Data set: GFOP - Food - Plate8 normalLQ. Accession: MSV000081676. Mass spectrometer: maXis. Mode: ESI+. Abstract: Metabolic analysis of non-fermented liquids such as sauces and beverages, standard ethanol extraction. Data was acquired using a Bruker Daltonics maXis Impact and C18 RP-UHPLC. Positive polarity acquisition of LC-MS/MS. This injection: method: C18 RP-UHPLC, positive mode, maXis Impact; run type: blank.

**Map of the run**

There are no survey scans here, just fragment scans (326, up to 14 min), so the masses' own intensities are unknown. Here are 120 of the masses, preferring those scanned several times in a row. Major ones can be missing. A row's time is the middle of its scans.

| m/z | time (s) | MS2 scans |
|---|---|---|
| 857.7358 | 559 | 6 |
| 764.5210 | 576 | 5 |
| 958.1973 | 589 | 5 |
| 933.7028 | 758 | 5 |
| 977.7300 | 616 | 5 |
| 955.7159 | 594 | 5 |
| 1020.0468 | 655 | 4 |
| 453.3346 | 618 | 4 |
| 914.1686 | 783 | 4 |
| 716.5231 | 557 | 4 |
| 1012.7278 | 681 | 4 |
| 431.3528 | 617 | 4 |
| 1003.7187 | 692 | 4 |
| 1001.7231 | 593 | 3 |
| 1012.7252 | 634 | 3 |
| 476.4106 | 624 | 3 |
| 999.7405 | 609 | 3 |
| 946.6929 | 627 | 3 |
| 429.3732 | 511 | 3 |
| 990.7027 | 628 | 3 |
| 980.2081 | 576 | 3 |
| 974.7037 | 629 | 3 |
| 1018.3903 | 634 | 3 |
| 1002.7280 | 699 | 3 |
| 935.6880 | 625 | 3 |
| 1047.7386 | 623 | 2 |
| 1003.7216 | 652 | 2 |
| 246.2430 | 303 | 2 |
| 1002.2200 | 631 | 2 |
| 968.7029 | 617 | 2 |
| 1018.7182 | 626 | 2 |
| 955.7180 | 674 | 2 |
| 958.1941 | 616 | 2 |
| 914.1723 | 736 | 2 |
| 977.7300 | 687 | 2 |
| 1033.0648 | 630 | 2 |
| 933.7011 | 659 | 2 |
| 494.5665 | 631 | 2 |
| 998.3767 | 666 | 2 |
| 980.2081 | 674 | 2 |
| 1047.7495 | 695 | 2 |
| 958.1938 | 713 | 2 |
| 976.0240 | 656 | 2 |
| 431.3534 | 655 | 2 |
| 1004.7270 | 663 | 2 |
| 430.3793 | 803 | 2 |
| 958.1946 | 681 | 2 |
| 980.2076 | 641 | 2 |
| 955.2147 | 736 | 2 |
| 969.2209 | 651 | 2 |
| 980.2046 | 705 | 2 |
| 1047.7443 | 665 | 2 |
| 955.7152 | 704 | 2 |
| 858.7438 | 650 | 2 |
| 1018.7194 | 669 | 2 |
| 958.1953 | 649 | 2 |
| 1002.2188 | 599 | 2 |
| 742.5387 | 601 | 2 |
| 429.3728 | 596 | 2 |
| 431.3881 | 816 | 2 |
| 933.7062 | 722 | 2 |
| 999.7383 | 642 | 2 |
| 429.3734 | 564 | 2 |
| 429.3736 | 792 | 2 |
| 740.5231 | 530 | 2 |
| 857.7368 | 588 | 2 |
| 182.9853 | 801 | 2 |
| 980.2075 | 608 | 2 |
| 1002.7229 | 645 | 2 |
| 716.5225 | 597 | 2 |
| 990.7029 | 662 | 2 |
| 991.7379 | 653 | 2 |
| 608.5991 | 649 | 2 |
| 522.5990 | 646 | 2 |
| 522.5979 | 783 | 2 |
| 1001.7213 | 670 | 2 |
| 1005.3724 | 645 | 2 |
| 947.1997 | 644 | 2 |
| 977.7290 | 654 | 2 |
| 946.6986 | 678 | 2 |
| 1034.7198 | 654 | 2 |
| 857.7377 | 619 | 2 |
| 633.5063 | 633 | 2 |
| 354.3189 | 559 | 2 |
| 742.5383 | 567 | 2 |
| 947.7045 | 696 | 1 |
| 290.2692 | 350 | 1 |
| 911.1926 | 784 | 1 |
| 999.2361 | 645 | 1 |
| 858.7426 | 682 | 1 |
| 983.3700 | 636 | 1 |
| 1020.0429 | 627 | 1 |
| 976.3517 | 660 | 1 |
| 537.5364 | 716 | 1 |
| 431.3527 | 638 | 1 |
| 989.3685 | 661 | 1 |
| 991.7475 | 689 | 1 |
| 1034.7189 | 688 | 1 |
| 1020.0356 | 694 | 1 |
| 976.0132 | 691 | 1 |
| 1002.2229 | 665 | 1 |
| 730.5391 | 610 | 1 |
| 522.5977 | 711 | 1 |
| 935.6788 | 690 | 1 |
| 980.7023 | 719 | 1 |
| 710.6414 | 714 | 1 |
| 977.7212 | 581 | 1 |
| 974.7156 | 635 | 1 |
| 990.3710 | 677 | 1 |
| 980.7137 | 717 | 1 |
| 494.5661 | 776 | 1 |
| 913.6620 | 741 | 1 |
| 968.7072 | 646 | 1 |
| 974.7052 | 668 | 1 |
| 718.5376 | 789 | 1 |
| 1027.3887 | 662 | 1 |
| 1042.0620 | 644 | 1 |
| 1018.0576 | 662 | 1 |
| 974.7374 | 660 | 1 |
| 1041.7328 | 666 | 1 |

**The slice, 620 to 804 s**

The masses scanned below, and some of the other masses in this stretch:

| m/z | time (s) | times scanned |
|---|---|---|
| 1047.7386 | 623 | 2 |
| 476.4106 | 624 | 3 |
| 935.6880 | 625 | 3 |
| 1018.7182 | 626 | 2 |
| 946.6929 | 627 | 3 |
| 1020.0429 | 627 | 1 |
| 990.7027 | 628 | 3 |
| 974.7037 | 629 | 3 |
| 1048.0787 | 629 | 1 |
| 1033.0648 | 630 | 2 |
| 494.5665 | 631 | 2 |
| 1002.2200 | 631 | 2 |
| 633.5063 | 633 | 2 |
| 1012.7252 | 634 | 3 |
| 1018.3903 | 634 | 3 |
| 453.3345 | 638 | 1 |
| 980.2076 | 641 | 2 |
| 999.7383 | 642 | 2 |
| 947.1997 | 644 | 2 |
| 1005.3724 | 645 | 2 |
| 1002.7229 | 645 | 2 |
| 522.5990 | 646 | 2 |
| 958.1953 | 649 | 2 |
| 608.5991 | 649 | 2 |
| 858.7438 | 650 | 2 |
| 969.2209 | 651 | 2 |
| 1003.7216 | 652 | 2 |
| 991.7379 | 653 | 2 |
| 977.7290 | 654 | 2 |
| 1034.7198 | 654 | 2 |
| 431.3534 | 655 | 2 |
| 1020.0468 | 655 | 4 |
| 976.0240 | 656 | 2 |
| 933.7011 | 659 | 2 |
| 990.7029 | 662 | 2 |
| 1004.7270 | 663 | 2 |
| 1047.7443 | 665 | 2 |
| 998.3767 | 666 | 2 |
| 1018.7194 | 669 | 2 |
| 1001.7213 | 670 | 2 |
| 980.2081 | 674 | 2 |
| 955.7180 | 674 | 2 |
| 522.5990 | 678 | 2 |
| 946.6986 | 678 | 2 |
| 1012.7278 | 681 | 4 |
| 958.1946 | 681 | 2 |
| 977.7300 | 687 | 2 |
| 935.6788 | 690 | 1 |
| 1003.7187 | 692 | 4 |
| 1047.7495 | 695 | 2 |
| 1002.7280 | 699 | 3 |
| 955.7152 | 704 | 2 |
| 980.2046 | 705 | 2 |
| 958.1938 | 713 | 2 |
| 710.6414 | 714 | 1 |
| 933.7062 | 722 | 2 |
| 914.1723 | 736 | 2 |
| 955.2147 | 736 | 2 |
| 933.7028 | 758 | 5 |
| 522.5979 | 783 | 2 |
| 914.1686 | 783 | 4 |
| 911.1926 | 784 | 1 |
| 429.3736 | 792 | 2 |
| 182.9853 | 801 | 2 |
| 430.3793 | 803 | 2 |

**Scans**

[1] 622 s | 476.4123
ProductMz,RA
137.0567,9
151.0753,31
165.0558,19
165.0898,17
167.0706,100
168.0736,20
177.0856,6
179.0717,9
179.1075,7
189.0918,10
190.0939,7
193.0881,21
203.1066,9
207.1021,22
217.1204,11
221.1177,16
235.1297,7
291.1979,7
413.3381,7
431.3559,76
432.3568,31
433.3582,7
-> Precursor loses C2H7N to 431.3559.

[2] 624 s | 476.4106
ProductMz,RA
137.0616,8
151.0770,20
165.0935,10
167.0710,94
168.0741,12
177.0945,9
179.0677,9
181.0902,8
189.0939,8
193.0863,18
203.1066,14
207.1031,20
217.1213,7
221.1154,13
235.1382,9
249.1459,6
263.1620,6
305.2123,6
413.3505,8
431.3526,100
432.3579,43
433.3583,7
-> Formula candidates: C30H54NO3+, score 0.75. If right, neutral C30H53NO3, [M+H]+. If C30H54NO3+: peaks explained: 431.3526 C28H47O3+, 305.2123 C19H29O3+, 217.1213 C14H17O2+, 203.1066 C13H15O2+, 193.0863 C11H13O3+, 167.0710 C9H11O3+. Precursor loses C2H7N to 431.3526.

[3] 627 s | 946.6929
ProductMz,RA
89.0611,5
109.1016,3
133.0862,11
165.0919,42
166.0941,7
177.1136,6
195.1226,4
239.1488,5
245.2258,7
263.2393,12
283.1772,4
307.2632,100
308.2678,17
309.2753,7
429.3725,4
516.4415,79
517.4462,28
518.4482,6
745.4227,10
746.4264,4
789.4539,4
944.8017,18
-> Low-mass fragments fit 165.0919 C10H13O2+.

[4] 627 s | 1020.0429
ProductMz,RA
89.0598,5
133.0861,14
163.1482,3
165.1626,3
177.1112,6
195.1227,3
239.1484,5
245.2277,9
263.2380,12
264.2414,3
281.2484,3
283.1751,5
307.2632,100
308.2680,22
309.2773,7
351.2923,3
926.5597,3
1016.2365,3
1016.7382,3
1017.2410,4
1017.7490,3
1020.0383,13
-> Low-mass fragments fit 89.0598 C4H9O2+.

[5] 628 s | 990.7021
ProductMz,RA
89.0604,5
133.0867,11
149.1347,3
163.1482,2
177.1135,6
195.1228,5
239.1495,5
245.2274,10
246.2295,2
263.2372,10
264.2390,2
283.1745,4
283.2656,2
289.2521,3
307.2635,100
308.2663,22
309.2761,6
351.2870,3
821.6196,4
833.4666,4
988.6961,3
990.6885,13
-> Low-mass fragments fit 89.0604 C4H9O2+.

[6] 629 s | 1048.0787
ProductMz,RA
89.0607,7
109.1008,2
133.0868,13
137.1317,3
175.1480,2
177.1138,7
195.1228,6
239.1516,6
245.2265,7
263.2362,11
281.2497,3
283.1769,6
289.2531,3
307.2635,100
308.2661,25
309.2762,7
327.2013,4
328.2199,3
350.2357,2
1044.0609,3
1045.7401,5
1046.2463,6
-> Low-mass fragments fit 89.0607 C4H9O2+.

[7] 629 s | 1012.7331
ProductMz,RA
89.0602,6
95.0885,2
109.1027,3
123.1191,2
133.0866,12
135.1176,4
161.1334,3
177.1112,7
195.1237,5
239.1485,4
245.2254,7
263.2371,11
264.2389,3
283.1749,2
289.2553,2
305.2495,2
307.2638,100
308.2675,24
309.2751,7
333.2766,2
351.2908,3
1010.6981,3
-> Low-mass fragments fit 89.0602 C4H9O2+.

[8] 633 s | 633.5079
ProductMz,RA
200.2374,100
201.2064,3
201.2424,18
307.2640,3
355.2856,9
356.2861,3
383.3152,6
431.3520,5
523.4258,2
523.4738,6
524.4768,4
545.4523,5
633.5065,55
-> Tentative composition C37H70NaO6+. A better scan would help confirm this. Some main peaks are unassigned, so the spectrum may be mixed.

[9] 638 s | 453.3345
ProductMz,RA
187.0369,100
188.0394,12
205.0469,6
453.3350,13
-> Tentative composition C28H46NaO3+. Estimated probability 0.58.
Structure candidates for C28H46O3 [M+Na]+, most likely first: Cc1c(O)cc2c(c1C=O)OC(C)(CCCC(C)CCCC(C)CCCC(C)C)CC2 11% | Cc1cc(O)c(C=O)c2c1OC(C)(CCCC(C)CCCC(C)CCCC(C)C)CC2 10% | CC(=O)c1c(O)ccc2c1OC(C)(CCCC(C)CCCC(C)CCCC(C)C)CC2 6% | CC(=O)c1cc2c(cc1O)OC(C)(CCCC(C)CCCC(C)CCCC(C)C)CC2 4% | something else 69%
Peaks: 187.0369: C9H8NaO3+ | 453.3350: C28H46NaO3+ (precursor)

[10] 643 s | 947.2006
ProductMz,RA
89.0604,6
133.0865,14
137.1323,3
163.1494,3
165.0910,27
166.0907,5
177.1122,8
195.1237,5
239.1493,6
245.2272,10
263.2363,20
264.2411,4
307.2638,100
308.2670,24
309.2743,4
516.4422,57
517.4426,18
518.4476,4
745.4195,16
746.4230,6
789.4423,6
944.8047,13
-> Low-mass fragments fit 89.0604 C4H9O2+.

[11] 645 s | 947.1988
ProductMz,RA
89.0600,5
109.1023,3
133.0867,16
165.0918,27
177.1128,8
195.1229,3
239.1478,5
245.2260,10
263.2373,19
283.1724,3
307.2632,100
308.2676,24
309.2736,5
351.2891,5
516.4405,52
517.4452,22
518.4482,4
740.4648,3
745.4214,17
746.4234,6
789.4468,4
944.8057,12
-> Low-mass fragments fit 165.0918 C10H13O2+.

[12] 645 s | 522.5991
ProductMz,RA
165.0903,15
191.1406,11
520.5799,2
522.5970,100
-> The ion is C36H76N+. A better scan would help confirm this.

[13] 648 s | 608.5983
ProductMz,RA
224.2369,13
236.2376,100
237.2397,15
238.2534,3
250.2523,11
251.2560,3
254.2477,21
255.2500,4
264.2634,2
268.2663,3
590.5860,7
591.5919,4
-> A weak lead: Cer 39:1;O2, C39H77NO3, [M+H]+. Estimated probability 0.66.
Peaks: 224.2369: C15H30N+ | 236.2376: C16H30N+ | 250.2523: C17H32N+ | 254.2477: C16H32NO+ | 590.5860: C39H76NO2+ (loss of H2O)

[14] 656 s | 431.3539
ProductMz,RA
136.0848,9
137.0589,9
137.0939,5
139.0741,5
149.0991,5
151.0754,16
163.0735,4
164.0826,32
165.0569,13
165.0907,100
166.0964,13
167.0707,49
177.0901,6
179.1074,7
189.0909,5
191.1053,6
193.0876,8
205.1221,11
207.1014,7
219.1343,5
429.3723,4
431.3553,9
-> Formula candidates: C28H47O3+, score 0.40.

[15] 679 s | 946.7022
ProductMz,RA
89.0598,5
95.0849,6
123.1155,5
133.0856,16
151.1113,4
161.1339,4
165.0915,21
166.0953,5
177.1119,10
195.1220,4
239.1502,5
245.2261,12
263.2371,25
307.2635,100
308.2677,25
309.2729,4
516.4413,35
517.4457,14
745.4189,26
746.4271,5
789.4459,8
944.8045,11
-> Low-mass fragments fit 95.0849 C7H11+, 89.0598 C4H9O2+.

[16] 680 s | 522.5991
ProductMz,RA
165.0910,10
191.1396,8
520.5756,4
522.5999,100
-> Tentative composition C36H76N+.

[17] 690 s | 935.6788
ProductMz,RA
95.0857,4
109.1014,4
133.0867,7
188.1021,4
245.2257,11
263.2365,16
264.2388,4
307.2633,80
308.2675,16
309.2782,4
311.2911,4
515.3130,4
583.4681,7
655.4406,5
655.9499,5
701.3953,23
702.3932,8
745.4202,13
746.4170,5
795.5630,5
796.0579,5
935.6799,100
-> Low-mass fragments fit 109.1014 C8H13+.

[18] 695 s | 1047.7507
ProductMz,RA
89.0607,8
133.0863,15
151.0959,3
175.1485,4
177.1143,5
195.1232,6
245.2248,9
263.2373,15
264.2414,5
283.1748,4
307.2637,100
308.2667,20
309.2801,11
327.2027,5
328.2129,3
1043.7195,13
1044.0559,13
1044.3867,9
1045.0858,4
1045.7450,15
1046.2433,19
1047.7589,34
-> Low-mass fragments fit 89.0607 C4H9O2+.

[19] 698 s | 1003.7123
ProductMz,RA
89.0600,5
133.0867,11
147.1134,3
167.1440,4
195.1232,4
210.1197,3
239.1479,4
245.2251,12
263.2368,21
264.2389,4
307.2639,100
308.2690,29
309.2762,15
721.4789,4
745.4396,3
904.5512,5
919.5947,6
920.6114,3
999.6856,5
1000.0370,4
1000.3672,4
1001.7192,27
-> Low-mass fragments fit 89.0600 C4H9O2+.

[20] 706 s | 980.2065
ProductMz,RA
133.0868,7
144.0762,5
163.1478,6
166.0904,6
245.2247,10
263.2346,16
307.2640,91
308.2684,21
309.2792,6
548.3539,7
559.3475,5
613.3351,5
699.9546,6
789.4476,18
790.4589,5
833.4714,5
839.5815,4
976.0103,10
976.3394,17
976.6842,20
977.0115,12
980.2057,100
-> Low-mass fragments fit 163.1478 C12H19+, 144.0762 C5H10N3O2+.

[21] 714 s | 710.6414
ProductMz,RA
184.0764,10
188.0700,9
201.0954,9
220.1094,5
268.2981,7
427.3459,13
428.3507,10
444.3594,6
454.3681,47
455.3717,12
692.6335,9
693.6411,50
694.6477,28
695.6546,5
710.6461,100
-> Formula candidates: C47H84NO3+, score 0.67. If right, neutral C47H83NO3, [M+H]+. If C47H84NO3+: fragments: 692.6335 C47H82NO2+, 454.3681 C30H48NO2+, 428.3507 C28H46NO2+, 188.0700 C11H10NO2+, 184.0764 C12H10NO+. Precursor loses H2O to 692.6335.

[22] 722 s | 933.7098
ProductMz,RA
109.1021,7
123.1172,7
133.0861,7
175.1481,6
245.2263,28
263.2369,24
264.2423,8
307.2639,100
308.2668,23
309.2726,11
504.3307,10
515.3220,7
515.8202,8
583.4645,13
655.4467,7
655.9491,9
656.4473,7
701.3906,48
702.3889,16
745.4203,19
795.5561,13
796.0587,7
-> Low-mass fragments fit 123.1172 C9H15+, 109.1021 C8H13+.

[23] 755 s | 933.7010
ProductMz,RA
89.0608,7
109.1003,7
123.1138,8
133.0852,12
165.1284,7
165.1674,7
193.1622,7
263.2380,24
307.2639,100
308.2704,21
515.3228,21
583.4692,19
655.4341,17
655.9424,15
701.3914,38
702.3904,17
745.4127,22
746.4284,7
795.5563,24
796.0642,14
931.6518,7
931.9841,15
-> Low-mass fragments fit 165.1284 C11H17O+, 109.1003 C8H13+.

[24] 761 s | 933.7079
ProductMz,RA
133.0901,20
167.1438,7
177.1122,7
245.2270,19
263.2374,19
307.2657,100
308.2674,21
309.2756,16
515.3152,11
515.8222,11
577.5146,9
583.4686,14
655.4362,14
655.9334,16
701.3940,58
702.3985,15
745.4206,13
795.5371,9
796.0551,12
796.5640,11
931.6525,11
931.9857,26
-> Low-mass fragments fit 167.1438 C11H19O+.

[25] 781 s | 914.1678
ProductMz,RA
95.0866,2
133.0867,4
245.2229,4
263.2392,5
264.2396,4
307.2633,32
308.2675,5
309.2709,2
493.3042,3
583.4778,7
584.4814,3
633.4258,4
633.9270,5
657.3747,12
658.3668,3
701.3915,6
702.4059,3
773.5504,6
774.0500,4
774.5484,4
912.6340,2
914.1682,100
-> No confident match or formula.

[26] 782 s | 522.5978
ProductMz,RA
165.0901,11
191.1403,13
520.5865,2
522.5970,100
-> The ion is C36H76N+. A better scan would help confirm this.

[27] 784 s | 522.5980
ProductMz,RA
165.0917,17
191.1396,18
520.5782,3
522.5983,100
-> The ion is C36H76N+. A better scan would help confirm this.

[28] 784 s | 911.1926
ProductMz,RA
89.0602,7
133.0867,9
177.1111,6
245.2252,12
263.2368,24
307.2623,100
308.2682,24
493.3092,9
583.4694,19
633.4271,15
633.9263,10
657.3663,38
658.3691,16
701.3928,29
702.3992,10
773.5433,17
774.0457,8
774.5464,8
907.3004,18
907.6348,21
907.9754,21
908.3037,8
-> Low-mass fragments fit 89.0602 C4H9O2+.

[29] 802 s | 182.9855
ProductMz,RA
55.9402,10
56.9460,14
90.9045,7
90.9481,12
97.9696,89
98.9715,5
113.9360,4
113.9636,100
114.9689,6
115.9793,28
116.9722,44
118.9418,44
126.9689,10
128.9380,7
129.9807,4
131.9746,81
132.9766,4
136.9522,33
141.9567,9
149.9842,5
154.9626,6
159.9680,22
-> Reads as inorganic or metal-containing ion. Estimated probability 0.80.

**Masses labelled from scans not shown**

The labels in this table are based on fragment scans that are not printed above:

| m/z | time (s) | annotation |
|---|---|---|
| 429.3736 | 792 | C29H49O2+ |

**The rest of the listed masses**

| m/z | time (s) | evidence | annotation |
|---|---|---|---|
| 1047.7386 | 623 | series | probably an ethoxylated polymer, in a series 44.026 Da apart in neutral mass |
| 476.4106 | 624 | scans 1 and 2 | unknown |
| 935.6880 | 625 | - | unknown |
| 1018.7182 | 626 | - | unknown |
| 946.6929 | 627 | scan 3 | unknown |
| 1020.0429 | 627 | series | probably an ethoxylated polymer, in a series 44.026 Da apart in neutral mass |
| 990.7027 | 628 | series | probably an ethoxylated polymer, in a series 44.026 Da apart in neutral mass |
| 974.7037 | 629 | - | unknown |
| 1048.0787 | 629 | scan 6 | unknown |
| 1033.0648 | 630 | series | probably an ethoxylated polymer, in a series 44.026 Da apart in neutral mass |
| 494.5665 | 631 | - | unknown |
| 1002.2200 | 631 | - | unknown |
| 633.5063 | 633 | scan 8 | tentatively C37H70NaO6+ (the spectrum may be mixed) |
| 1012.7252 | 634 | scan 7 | unknown |
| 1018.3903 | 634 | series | probably an ethoxylated polymer, in a series 44.026 Da apart in neutral mass |
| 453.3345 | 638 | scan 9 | tentatively C28H46NaO3+ |
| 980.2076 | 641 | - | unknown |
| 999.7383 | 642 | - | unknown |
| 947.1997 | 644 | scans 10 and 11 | unknown |
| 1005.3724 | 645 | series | probably an ethoxylated polymer, in a series 44.026 Da apart in neutral mass |
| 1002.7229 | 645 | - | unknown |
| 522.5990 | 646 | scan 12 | probably C36H76N+ |
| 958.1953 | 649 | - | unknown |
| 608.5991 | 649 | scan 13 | tentatively Cer 39:1;O2, C39H77NO3 [M+H]+ |
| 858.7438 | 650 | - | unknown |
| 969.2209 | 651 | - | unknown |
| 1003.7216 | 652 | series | probably an ethoxylated polymer, in a series 44.026 Da apart in neutral mass |
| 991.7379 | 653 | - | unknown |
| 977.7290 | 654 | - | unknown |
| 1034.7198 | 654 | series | probably an ethoxylated polymer, in a series 44.026 Da apart in neutral mass |
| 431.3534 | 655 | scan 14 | unknown |
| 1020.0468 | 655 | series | probably an ethoxylated polymer, in a series 44.026 Da apart in neutral mass |
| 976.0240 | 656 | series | probably an ethoxylated polymer, in a series 44.026 Da apart in neutral mass |
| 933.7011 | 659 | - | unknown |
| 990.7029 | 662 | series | probably an ethoxylated polymer, in a series 44.026 Da apart in neutral mass |
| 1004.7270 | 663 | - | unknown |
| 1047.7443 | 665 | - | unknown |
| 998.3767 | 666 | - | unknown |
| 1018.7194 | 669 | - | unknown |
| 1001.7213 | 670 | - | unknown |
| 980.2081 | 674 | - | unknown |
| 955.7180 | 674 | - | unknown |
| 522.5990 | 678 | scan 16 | tentatively C36H76N+ |
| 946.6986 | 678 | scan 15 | unknown |
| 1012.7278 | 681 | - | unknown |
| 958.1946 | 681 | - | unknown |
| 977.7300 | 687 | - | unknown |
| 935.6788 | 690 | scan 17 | unknown |
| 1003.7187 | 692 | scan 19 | unknown |
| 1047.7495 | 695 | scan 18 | unknown |
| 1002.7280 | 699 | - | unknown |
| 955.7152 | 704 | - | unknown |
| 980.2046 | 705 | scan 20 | unknown |
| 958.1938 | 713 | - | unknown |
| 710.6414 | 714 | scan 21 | unknown |
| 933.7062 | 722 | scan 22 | unknown |
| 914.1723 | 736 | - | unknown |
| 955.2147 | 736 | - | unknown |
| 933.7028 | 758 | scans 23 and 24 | unknown |
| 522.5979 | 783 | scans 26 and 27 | probably C36H76N+ |
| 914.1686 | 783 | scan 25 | unknown |
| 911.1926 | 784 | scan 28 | unknown |
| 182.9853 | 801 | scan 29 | probably an inorganic or metal-containing ion |
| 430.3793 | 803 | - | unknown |